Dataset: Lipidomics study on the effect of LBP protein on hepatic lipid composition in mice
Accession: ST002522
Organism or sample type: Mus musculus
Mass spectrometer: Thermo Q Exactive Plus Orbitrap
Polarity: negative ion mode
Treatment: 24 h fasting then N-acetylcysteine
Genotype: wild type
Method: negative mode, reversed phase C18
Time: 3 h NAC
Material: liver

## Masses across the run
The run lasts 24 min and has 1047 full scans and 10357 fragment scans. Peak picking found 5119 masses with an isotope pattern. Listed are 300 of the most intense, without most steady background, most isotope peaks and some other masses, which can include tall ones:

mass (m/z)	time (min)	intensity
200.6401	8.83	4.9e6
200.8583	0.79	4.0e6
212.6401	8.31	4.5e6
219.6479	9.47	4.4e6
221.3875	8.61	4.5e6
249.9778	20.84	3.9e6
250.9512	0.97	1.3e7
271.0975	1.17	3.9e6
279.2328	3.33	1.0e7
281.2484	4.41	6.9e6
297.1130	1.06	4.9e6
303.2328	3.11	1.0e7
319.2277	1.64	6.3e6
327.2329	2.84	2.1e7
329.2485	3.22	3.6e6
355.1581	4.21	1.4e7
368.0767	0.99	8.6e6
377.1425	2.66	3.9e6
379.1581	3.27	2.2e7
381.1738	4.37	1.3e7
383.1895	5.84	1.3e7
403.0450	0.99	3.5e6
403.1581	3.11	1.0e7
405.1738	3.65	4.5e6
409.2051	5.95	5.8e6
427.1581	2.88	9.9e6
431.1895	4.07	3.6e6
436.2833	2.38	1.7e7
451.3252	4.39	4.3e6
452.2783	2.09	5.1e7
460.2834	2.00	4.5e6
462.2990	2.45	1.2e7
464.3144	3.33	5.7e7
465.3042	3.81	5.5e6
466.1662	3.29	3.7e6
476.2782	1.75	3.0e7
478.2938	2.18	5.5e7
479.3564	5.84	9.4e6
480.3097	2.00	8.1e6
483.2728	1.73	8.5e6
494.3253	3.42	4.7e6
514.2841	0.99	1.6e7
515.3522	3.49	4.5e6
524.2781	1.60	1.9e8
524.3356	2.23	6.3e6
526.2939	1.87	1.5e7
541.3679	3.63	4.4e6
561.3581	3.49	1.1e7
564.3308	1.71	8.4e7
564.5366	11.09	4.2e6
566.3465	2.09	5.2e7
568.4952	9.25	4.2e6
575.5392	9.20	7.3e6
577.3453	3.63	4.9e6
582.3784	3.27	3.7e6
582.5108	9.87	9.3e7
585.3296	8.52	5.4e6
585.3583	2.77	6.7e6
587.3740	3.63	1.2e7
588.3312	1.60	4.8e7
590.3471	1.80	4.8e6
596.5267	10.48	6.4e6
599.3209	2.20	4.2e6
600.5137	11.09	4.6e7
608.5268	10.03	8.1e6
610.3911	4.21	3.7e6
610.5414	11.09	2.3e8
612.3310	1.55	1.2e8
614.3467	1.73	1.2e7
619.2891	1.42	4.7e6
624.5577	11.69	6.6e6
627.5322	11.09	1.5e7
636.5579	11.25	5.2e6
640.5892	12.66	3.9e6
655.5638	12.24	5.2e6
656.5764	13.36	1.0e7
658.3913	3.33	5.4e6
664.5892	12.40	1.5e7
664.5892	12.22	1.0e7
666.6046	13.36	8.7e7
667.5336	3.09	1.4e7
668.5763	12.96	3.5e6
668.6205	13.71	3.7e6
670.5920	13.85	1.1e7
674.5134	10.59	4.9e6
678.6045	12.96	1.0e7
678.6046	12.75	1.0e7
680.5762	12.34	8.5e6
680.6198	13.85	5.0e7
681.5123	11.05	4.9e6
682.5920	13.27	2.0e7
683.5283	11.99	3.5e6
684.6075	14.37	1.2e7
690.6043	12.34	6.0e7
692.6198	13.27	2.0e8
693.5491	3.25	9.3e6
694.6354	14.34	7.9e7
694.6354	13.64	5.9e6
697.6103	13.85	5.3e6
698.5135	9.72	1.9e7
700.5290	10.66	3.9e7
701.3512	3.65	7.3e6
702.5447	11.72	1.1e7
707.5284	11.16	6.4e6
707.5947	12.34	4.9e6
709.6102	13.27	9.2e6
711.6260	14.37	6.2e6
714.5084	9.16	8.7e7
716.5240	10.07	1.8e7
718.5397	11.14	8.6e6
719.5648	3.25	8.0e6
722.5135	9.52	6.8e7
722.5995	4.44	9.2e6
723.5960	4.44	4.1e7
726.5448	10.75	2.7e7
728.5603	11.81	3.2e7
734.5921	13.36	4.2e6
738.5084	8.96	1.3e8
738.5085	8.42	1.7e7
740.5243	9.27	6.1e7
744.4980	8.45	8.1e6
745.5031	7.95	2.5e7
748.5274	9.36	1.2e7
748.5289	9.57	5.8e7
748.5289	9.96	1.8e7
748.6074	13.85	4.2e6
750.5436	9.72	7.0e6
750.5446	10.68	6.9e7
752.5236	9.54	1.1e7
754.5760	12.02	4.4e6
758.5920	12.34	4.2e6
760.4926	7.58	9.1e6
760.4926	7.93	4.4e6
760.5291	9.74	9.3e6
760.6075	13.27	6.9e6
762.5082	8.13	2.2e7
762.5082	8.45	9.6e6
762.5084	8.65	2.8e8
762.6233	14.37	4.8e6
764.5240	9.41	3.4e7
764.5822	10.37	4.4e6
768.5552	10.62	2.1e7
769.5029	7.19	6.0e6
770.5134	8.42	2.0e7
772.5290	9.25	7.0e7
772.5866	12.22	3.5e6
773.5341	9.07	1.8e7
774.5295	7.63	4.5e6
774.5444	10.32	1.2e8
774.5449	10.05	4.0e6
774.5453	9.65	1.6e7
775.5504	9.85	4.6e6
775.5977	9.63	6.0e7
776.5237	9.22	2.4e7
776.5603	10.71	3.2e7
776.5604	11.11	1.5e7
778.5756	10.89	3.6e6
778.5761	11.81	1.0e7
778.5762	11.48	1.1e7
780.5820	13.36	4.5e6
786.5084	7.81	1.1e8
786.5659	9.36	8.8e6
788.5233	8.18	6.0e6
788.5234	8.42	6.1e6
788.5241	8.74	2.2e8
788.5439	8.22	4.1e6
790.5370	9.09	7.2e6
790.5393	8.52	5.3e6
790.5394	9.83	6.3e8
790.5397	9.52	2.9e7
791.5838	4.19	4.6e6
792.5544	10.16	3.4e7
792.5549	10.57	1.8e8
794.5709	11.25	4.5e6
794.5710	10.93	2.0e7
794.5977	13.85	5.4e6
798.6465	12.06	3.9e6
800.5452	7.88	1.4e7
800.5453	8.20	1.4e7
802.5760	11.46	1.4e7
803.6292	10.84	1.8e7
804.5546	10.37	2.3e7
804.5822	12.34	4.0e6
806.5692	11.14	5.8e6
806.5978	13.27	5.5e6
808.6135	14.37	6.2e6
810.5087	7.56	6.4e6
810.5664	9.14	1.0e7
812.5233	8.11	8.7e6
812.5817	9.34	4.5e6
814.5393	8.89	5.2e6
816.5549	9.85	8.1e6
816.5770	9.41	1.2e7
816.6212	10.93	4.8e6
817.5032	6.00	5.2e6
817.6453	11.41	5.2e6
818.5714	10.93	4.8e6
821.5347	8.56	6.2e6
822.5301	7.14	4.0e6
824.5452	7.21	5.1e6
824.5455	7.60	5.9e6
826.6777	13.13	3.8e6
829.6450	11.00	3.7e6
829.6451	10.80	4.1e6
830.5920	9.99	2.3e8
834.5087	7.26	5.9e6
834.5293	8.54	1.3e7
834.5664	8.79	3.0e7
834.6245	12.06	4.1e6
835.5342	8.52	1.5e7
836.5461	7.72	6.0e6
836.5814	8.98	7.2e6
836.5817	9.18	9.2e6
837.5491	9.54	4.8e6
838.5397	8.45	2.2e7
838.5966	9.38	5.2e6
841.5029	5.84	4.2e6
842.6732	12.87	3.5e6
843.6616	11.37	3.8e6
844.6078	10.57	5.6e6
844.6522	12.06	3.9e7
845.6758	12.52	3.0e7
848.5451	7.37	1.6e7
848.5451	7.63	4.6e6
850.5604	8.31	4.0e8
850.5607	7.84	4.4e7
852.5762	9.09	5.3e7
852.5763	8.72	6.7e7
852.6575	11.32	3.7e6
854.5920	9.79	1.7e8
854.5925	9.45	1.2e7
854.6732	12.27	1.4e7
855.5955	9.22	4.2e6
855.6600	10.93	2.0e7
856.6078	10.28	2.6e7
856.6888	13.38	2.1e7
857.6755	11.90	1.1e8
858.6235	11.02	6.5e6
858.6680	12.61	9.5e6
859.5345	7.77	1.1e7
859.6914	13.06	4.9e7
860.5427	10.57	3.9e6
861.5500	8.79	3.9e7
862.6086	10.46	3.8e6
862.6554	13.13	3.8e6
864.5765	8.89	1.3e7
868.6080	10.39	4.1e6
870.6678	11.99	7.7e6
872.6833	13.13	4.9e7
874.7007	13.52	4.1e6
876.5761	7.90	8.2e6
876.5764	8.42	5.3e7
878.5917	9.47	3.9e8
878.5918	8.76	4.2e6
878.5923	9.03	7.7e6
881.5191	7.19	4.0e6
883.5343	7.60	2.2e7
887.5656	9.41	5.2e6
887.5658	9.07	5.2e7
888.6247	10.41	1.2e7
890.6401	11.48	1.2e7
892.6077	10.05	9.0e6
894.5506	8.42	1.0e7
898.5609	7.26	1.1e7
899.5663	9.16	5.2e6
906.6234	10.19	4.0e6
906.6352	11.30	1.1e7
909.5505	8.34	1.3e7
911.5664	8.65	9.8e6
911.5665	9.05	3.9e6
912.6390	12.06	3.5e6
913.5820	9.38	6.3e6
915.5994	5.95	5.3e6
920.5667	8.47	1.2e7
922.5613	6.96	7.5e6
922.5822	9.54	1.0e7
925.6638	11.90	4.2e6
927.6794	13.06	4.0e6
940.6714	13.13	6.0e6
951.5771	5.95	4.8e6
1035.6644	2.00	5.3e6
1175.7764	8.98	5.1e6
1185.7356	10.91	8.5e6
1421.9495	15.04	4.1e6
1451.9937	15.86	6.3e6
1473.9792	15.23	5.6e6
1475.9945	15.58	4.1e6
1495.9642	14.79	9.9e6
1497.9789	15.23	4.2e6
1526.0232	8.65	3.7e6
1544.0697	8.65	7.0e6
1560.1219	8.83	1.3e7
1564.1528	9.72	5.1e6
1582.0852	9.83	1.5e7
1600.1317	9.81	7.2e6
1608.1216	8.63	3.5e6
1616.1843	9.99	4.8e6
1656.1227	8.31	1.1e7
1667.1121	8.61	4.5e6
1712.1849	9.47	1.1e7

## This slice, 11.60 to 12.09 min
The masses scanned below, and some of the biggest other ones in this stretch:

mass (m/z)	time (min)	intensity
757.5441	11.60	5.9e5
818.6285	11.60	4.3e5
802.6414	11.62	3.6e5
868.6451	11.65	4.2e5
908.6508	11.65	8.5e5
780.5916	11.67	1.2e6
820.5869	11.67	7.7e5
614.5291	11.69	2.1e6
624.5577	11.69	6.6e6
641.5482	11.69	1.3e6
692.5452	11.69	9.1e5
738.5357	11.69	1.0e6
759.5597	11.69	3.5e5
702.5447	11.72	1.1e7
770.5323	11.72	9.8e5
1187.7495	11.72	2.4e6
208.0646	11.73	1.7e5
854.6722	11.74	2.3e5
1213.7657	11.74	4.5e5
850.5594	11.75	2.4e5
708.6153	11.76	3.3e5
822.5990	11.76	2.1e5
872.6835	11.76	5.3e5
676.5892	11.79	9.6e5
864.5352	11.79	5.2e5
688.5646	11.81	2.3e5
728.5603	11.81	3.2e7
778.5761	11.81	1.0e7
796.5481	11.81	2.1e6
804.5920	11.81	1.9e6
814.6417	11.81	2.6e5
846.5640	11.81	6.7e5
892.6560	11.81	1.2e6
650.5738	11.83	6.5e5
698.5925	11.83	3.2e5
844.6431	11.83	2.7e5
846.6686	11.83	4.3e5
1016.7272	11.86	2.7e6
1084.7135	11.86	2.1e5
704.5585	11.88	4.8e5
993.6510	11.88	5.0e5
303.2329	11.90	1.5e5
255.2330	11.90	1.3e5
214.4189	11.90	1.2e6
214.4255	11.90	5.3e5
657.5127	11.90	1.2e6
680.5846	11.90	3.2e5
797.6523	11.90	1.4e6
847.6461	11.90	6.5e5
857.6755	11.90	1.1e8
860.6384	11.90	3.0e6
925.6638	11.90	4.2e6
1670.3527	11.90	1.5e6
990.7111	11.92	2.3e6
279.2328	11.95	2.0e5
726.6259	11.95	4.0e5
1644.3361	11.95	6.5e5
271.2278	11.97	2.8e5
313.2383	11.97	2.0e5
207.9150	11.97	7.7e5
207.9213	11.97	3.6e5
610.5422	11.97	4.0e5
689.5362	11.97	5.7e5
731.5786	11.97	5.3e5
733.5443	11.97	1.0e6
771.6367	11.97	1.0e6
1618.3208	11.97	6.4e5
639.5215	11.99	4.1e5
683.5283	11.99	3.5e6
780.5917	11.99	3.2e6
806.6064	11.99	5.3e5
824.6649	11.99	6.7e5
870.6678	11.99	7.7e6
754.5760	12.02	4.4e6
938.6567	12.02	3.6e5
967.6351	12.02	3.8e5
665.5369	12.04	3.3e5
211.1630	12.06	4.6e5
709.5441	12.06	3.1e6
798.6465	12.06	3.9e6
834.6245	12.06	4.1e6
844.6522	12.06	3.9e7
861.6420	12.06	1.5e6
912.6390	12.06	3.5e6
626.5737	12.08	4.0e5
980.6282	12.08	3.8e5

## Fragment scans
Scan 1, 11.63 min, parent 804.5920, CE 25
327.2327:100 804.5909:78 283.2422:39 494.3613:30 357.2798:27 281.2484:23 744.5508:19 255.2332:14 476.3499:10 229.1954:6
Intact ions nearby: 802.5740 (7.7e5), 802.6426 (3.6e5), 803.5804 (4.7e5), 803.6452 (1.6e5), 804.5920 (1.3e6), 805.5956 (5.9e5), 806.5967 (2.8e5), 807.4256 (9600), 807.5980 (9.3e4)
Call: Lipid PE O-42:6 (C47H84NO7P, [M-H]-); chains and positions are not fixed.
Peaks:
- 229.1954 C17H25-
- 255.2332 C16H31O2-
- 281.2484 C18H33O2-
- 283.2422 C21H31-
- 327.2327 C22H31O2-
- 357.2798 C24H37O2-
- 476.3499 C25H51NO5P-
- 494.3613 C25H53NO6P-
- 804.5909 C47H83NO7P- precursor

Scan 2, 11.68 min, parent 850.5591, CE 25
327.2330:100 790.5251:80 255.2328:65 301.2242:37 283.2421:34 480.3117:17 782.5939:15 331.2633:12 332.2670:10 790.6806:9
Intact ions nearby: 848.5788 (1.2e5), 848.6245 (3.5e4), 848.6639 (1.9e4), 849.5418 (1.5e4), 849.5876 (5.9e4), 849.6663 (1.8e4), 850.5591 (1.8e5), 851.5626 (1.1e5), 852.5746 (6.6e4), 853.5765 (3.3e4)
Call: Probably PC 38:6, C46H80NO8P, as [M+HCOO]-. A better scan would help confirm this.
Peaks:
- 255.2328 C16H31O2-
- 283.2421 C21H31-
- 327.2330 C22H31O2-
- 331.2633 C22H35O2-
- 480.3117 C30H42NO4-

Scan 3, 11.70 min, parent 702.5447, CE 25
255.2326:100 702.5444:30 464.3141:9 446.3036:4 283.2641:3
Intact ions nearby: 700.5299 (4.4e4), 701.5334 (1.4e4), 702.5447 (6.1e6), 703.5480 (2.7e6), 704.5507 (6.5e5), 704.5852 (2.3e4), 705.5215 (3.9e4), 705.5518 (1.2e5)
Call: The ion is C39H77NO7P-.
Peaks:
- 255.2326 C16H31O2-
- 464.3141 C23H47NO6P-
- 702.5444 C39H77NO7P- precursor

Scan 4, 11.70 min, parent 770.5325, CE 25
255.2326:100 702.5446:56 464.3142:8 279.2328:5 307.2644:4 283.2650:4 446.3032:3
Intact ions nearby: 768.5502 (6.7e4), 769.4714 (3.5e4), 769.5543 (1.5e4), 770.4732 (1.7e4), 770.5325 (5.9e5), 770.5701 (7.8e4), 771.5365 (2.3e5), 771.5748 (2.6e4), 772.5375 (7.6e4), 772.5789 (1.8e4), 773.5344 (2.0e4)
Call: Probably PE O-34:1, C39H78NO7P, as [M-H+HCOONa]-. Another ion of the same compound would help confirm this.
Peaks:
- 255.2326 C16H31O2-
- 279.2328 C18H31O2-
- 283.2650 C18H35O2-
- 307.2644 C20H35O2-
- 464.3142 C23H47NO6P-
- 702.5446 C39H77NO7P- loss of CHNaO2

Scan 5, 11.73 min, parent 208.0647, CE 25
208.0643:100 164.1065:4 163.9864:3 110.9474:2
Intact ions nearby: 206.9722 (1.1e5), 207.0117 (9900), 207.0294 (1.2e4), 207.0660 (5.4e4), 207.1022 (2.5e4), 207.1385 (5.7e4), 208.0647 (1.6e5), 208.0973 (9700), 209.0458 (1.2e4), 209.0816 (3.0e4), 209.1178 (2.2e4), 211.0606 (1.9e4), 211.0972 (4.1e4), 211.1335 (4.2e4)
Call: Tentative composition C7H14NO4S-. A better scan would help confirm this.

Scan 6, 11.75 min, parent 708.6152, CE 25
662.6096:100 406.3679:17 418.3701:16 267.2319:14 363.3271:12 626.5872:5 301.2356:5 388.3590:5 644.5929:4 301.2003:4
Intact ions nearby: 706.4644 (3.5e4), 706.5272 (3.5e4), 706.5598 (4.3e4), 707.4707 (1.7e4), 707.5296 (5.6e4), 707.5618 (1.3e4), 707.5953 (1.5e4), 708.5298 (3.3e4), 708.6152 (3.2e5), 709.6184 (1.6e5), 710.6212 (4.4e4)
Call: The ion is C43H82NO6-.
Peaks:
- 267.2319 C17H31O2-
- 363.3271 C24H43O2-
- 388.3590 C26H46NO-
- 406.3679 C26H48NO2-
- 626.5872 C42H76NO2-
- 662.6096 C42H80NO4- loss of CH2O2

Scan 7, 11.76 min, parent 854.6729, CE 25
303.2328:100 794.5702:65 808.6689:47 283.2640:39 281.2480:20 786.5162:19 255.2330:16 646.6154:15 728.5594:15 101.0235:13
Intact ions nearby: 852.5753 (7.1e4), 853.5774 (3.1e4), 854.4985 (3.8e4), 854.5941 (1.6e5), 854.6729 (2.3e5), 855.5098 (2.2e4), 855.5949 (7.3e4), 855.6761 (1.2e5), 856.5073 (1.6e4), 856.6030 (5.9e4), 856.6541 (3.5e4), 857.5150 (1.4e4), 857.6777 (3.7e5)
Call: Tentative composition C49H92NO10-. Another ion of the same compound would help confirm this.
Peaks:
- 101.0235 C4H5O3-
- 255.2330 C16H31O2-
- 281.2480 C18H33O2-
- 283.2640 C18H35O2-
- 303.2328 C20H31O2-
- 646.6154 C42H80NO3-

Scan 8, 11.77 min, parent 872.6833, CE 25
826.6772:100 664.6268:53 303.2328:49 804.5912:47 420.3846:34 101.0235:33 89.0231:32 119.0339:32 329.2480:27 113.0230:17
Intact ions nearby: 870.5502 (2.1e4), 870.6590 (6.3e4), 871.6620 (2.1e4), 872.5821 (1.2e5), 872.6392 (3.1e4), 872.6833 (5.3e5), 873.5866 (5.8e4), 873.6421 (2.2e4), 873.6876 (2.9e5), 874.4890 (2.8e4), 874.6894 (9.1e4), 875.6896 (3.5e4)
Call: The ion is C49H94NO11-.
Peaks:
- 101.0235 C4H5O3-
- 119.0339 C4H7O4-
- 303.2328 C20H31O2-
- 329.2480 C22H33O2-
- 420.3846 C27H50NO2-
- 826.6772 C48H92NO9- loss of CH2O2

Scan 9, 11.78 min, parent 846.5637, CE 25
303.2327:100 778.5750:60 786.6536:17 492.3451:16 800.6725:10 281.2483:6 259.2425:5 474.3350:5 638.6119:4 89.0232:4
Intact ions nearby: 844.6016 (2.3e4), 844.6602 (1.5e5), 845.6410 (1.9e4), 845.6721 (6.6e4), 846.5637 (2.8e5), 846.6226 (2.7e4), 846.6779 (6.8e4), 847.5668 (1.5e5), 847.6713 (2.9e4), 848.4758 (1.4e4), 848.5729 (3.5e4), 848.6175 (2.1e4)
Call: A weak lead: PE O-40:5, C45H82NO7P, [M-H+HCOONa]-. Another ion of the same compound would help confirm this.
Peaks:
- 259.2425 C19H31-
- 281.2483 C18H33O2-
- 303.2327 C20H31O2-
- 778.5750 C45H81NO7P- loss of CHNaO2

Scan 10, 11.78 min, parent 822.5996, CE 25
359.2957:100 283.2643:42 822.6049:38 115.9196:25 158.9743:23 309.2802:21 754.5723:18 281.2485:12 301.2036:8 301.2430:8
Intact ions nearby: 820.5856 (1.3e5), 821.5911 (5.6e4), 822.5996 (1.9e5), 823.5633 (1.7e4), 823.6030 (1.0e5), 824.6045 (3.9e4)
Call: Likely formula C47H86NO8P ([M-H]-, ion C47H85NO8P-). Likely class: Glycerophospholipids. A better scan would help confirm this.
Peaks:
- 281.2485 C18H33O2-
- 283.2643 C18H35O2-
- 309.2802 C20H37O2-
- 359.2957 C24H39O2-
- 822.6049 C47H85NO8P- precursor

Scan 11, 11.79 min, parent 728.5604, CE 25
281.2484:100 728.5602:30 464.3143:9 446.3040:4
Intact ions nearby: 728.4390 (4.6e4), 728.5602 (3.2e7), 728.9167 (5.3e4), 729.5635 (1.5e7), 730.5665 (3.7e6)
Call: The ion is C41H79NO7P-.
Peaks:
- 281.2484 C18H33O2-
- 464.3143 C23H47NO6P-
- 728.5602 C41H79NO7P- precursor

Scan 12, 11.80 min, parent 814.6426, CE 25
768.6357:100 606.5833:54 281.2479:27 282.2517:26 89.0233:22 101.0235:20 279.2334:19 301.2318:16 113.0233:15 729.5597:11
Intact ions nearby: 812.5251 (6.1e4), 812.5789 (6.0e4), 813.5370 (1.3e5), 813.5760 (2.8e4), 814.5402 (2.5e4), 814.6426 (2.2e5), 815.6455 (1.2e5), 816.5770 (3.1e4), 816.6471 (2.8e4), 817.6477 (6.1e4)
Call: The ion is C46H88NO10-.
Peaks:
- 89.0233 C3H5O3-
- 101.0235 C4H5O3-
- 113.0233 C5H5O3-
- 279.2334 C18H31O2-
- 281.2479 C18H33O2-
- 606.5833 C39H76NO3-
- 768.6357 C45H86NO8- loss of CH2O2

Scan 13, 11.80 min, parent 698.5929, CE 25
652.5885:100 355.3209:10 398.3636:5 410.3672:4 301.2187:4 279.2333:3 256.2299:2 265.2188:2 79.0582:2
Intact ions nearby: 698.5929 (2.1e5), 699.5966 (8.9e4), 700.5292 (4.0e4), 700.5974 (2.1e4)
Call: The ion is C41H80NO7-. Likely class: Sphingolipids.
Peaks:
- 355.3209 C22H43O3-
- 398.3636 C24H48NO3-
- 652.5885 C40H78NO5- loss of CH2O2

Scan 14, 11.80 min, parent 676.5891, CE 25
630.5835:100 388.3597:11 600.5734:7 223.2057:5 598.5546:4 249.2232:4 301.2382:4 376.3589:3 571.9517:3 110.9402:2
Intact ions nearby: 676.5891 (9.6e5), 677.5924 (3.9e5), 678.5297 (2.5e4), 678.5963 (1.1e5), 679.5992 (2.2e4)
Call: The ion is C42H78NO5-.
Peaks:
- 223.2057 C15H27O-
- 598.5546 C40H72NO2- loss of C2H6O3
- 600.5734 C40H74NO2- loss of C2H4O3
- 630.5835 C41H76NO3- loss of CH2O2

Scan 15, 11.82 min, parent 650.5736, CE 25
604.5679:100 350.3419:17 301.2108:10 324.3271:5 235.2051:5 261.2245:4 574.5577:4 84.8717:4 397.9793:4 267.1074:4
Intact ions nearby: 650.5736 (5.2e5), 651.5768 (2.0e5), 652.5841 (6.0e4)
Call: The ion is C40H76NO5-.
Peaks:
- 324.3271 C21H42NO-
- 350.3419 C23H44NO-
- 574.5577 C38H72NO2- loss of C2H4O3
- 604.5679 C39H74NO3- loss of CH2O2

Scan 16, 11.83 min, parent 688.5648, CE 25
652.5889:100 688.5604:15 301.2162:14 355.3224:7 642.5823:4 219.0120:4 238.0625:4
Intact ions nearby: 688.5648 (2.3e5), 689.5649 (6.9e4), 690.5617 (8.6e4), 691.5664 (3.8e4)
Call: Reads as inorganic or metal-containing ion.

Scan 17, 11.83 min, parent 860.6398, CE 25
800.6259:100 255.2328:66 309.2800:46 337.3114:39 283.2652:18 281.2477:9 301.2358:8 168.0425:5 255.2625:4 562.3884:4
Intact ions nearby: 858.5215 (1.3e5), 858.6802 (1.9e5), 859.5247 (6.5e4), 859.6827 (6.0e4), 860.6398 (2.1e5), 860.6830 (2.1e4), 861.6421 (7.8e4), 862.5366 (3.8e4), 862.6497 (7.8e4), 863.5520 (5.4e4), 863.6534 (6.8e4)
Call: The ion is C47H91NO10P-.
Peaks:
- 168.0425 C4H11NO4P-
- 255.2328 C16H31O2-
- 281.2477 C18H33O2-
- 309.2800 C20H37O2-
- 337.3114 C22H41O2-

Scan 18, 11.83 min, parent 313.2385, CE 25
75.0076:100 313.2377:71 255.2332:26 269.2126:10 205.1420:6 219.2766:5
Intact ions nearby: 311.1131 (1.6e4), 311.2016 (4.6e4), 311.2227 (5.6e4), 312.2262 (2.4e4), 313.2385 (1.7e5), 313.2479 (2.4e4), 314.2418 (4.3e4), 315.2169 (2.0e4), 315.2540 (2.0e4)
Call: Likely formula C18H34O4 ([M-H]-, ion C18H33O4-).

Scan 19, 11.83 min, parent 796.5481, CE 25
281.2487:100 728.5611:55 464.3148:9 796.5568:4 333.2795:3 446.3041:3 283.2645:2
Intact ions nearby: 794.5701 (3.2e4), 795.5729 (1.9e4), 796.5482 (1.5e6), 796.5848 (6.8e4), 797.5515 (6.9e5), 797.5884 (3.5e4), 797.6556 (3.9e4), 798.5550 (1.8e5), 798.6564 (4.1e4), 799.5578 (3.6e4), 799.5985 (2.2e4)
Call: Probably PE O-36:2, C41H80NO7P, as [M-H+HCOONa]-. Another ion of the same compound would help confirm this.
Peaks:
- 281.2487 C18H33O2-
- 464.3148 C23H47NO6P-
- 728.5611 C41H79NO7P- loss of CHNaO2

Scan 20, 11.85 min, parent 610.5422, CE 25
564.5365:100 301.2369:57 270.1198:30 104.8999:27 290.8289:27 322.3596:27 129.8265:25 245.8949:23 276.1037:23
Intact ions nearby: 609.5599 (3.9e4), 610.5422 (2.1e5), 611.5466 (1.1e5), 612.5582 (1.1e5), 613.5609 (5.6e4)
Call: The ion is C37H72NO5-.

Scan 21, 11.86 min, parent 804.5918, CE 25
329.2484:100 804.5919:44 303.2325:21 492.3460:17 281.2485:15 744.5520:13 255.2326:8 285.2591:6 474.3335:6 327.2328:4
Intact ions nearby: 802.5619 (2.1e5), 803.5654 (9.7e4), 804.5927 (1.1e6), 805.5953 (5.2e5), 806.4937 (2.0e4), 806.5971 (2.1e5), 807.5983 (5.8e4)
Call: Likely formula C47H84NO7P ([M-H]-, ion C47H83NO7P-).
Peaks:
- 255.2326 C16H31O2-
- 281.2485 C18H33O2-
- 285.2591 C21H33-
- 303.2325 C20H31O2-
- 327.2328 C22H31O2-
- 329.2484 C22H33O2-
- 474.3335 C25H49NO5P-
- 492.3460 C25H51NO6P-
- 804.5919 C47H83NO7P- precursor

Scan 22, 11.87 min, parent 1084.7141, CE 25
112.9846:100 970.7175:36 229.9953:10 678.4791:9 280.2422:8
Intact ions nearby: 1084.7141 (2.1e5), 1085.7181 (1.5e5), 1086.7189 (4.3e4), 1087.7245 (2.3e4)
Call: Tentative composition C56H103NNaO17-. Another ion of the same compound would help confirm this.
Peaks:
- 112.9846 C2H2NaO4-
- 678.4791 C35H68NO11-

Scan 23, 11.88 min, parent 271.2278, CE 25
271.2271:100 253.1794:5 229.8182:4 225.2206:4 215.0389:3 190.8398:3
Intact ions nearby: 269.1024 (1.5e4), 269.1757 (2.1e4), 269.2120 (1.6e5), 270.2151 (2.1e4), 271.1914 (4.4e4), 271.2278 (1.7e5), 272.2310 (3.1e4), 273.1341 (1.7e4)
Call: Tentative composition C16H31O3-.

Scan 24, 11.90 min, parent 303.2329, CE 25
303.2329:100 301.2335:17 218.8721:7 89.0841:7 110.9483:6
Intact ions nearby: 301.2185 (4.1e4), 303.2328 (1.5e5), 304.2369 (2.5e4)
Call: Tentative composition C20H31O2-. A better scan would help confirm this.

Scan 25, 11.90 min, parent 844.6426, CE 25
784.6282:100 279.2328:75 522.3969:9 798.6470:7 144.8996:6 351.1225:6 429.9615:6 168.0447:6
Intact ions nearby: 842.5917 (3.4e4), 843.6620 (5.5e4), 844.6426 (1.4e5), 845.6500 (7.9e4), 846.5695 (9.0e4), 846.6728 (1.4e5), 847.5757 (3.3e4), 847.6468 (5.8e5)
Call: Tentative composition C47H91NO9P-.

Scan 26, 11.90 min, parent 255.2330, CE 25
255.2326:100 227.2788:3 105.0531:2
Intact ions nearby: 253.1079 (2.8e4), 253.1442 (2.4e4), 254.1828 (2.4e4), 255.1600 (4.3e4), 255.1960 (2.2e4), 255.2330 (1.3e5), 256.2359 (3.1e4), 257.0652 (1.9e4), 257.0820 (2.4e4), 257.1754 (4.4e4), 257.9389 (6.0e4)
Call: The ion is C16H31O2-. May be an in-source fragment.

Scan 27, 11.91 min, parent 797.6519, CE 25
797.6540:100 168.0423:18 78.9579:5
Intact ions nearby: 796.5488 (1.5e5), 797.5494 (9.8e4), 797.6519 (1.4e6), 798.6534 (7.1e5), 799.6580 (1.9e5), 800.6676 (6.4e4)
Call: Probably SM 41:2;O2, C46H91N2O6P, as [M-H]-.
Peaks:
- 168.0423 C4H11NO4P-
- 797.6540 C46H90N2O6P- precursor

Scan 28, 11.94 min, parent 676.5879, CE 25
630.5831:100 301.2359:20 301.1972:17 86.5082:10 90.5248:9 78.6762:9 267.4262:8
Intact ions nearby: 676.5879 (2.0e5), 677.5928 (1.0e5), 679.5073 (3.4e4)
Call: Tentative composition C42H78NO5-. A better scan would help confirm this.
Peaks:
- 630.5831 C41H76NO3- loss of CH2O2

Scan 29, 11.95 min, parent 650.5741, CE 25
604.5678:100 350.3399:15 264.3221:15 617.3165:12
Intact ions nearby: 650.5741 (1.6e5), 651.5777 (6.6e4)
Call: Tentative composition C40H76NO5-.
Peaks:
- 604.5678 C39H74NO3- loss of CH2O2

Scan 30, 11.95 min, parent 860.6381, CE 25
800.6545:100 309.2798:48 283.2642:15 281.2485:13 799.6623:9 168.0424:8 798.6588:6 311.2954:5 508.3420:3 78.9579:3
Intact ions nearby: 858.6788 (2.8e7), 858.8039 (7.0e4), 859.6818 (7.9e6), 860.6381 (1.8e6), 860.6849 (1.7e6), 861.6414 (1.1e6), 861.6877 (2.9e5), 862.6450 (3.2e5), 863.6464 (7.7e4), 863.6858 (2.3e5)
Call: Tentative composition C47H91NO10P-.
Peaks:
- 168.0424 C4H11NO4P-
- 281.2485 C18H33O2-
- 283.2642 C18H35O2-
- 309.2798 C20H37O2-
- 311.2954 C20H39O2-

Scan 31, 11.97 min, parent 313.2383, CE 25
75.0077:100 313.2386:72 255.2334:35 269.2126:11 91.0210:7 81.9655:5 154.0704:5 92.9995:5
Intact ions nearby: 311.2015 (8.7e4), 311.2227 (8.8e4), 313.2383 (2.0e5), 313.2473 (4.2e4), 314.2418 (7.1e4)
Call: Likely formula C18H34O4 ([M-H]-, ion C18H33O4-).
Peaks:
- 75.0077 C2H3O3-
- 255.2334 C16H31O2- loss of C2H2O2
- 269.2126 C16H29O3- loss of C2H4O
- 313.2386 C18H33O4- precursor
Chance of each structure for C18H34O4 [M-H]-:
- 2-hexadecanoyloxyacetic acid, CCCCCCCCCCCCCCCC(=O)OCC(=O)O: 0.47
- other: 0.53

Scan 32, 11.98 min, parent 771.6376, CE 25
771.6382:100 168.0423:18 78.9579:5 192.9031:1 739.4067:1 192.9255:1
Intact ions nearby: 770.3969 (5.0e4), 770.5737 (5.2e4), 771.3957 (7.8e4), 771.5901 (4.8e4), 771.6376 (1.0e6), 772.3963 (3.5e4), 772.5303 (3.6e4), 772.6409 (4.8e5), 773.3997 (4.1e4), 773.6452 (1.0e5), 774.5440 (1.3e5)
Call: Probably SM 39:1;O2, C44H89N2O6P, as [M-H]-.
Peaks:
- 168.0423 C4H11NO4P-
- 771.6382 C44H88N2O6P- precursor

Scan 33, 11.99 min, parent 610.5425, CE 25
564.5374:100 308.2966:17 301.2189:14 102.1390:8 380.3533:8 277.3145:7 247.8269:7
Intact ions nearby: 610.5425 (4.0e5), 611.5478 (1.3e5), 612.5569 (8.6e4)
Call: The ion is C37H72NO5-.

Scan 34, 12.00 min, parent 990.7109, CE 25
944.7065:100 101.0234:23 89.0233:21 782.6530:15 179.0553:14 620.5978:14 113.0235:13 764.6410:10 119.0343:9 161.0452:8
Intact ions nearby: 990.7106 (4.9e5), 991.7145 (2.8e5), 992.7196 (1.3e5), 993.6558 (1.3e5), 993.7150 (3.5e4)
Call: The ion is C53H100NO15-.

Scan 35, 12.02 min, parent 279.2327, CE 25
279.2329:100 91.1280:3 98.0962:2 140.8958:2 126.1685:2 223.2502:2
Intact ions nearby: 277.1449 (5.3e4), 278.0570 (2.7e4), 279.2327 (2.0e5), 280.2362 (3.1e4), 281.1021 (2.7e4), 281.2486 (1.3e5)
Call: Tentative composition C18H31O2-. A better scan would help confirm this.

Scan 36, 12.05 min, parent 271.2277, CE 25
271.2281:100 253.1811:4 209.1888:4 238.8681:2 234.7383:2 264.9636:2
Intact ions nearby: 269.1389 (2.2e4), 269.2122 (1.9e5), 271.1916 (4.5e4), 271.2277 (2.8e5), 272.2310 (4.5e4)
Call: The ion is C16H31O3-. A better scan would help confirm this.

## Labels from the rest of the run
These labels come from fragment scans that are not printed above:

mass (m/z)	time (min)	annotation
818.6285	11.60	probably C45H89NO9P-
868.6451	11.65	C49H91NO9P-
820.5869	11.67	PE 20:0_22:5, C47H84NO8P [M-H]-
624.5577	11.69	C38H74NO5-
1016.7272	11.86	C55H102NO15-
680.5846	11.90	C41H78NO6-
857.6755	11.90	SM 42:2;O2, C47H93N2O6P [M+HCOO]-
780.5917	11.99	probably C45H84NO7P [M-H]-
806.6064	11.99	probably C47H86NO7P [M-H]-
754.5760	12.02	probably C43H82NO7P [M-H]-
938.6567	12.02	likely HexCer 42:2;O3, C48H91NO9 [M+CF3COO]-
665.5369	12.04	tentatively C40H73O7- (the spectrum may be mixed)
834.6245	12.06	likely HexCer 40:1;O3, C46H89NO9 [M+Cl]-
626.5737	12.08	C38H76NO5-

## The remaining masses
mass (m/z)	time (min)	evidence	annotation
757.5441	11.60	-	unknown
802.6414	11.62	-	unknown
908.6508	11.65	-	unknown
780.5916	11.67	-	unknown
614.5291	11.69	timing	probably [M+Cl]- of the molecule that gives 624.5577 (C37H73NO3)
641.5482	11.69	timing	probably [M+NO3]- of the molecule that gives 624.5577 (C37H73NO3)
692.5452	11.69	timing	probably [M+HCOO+HCOONa]- of the molecule that gives 624.5577 (C37H73NO3)
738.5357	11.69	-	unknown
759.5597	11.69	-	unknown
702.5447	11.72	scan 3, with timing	probably [M-H]- of the molecule that gives 770.5323 (likely PE O-34:1)
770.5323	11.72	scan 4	likely PE O-34:1, C39H78NO7P [M-H+HCOONa]-
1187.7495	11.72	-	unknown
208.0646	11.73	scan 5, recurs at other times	tentatively C7H14NO4S- (perhaps background, or a peak's tail)
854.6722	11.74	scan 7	tentatively C49H92NO10-
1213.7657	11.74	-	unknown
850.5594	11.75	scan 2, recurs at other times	likely PC 38:6, C46H80NO8P [M+HCOO]- (perhaps background, or a peak's tail)
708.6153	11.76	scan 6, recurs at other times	C43H82NO6- (perhaps background, or a peak's tail)
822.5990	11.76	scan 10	probably C47H86NO8P [M-H]-
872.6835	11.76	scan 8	C49H94NO11-
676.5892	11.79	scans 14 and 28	C42H78NO5-
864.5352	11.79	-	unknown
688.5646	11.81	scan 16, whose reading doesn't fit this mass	unknown
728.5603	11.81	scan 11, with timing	probably [M-H]- of the molecule that gives 796.5481 (likely PE O-36:2)
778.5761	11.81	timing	probably [M-H]- of the molecule that gives 846.5640 (tentatively PE O-40:5)
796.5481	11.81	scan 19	likely PE O-36:2, C41H80NO7P [M-H+HCOONa]-
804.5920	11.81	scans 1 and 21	PE O-42:6, C47H84NO7P [M-H]-
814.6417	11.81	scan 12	C46H88NO10-
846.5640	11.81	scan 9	tentatively PE O-40:5, C45H82NO7P [M-H+HCOONa]-
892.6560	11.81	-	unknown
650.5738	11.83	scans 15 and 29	C40H76NO5-
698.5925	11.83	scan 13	C41H80NO7-
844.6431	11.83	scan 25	tentatively C47H91NO9P-
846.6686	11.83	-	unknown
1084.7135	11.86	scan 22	tentatively C56H103NNaO17-
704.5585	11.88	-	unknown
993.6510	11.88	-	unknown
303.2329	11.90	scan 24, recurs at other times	tentatively C20H31O2- (perhaps background, or a peak's tail)
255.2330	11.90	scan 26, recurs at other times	probably C16H31O2- (perhaps background, or a peak's tail)
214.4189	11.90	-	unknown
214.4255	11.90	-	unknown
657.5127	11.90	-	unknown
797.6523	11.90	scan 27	likely SM 41:2;O2, C46H91N2O6P [M-H]-
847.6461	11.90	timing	probably [M+Cl]- of the molecule that gives 857.6755 (SM 42:2;O2)
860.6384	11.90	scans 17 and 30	C47H91NO10P-
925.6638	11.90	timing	probably [M+HCOO+HCOONa]- of the molecule that gives 857.6755 (SM 42:2;O2)
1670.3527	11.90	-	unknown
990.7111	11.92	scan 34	probably C53H100NO15-
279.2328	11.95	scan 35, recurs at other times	tentatively C18H31O2- (perhaps background, or a peak's tail)
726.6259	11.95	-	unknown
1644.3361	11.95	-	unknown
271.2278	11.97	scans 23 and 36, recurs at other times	tentatively C16H31O3- (perhaps background, or a peak's tail)
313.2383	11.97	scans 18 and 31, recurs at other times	probably C18H34O4 [M-H]- (perhaps background, or a peak's tail)
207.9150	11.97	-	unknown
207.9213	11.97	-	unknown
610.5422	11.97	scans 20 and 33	probably C37H72NO5-
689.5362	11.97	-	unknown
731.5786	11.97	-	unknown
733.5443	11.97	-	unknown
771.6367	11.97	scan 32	likely SM 39:1;O2, C44H89N2O6P [M-H]-
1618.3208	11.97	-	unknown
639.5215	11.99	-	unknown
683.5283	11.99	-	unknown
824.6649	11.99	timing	probably [M-H]- of the molecule that gives 938.6567 (likely HexCer 42:2;O3)
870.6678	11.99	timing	probably [M+HCOO]- of the molecule that gives 938.6567 (likely HexCer 42:2;O3)
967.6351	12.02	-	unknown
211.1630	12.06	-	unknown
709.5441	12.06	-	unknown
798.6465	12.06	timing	probably [M-H]- of the molecule that gives 834.6245 (likely HexCer 40:1;O3)
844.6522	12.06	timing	probably [M+HCOO]- of the molecule that gives 834.6245 (likely HexCer 40:1;O3)
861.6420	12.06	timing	probably [M+NO3]- of the molecule that gives 834.6245 (likely HexCer 40:1;O3)
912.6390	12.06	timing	probably [M+CF3COO]- of the molecule that gives 834.6245 (likely HexCer 40:1;O3)
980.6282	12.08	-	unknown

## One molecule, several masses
- At 11.69 min, 4 masses probably come from one molecule, C37H73NO3: 624.5577 [M+HCOO]-, 614.5291 [M+Cl]-, 641.5482 [M+NO3]- and 692.5452 [M+HCOO+HCOONa]-.
- At 11.72 min, 2 masses probably come from one molecule, likely PE O-34:1 (C39H78NO7P): 770.5323 [M-H+HCOONa]- and 702.5447 [M-H]-.
- At 11.81 min, 2 masses probably come from one molecule, likely PE O-36:2 (C41H80NO7P): 796.5481 [M-H+HCOONa]- and 728.5603 [M-H]-.
- At 11.81 min, 2 masses probably come from one molecule, tentatively PE O-40:5 (C45H82NO7P): 846.5640 [M-H+HCOONa]- and 778.5761 [M-H]-.
- At 11.90 min, 3 masses probably come from one molecule, SM 42:2;O2 (C47H93N2O6P): 857.6755 [M+HCOO]-, 847.6461 [M+Cl]- and 925.6638 [M+HCOO+HCOONa]-.
- At 12.02 min, 3 masses probably come from one molecule, likely HexCer 42:2;O3 (C48H91NO9): 938.6567 [M+CF3COO]-, 824.6649 [M-H]- and 870.6678 [M+HCOO]-.
- At 12.06 min, 5 masses probably come from one molecule, likely HexCer 40:1;O3 (C46H89NO9): 834.6245 [M+Cl]-, 798.6465 [M-H]-, 844.6522 [M+HCOO]-, 861.6420 [M+NO3]- and 912.6390 [M+CF3COO]-.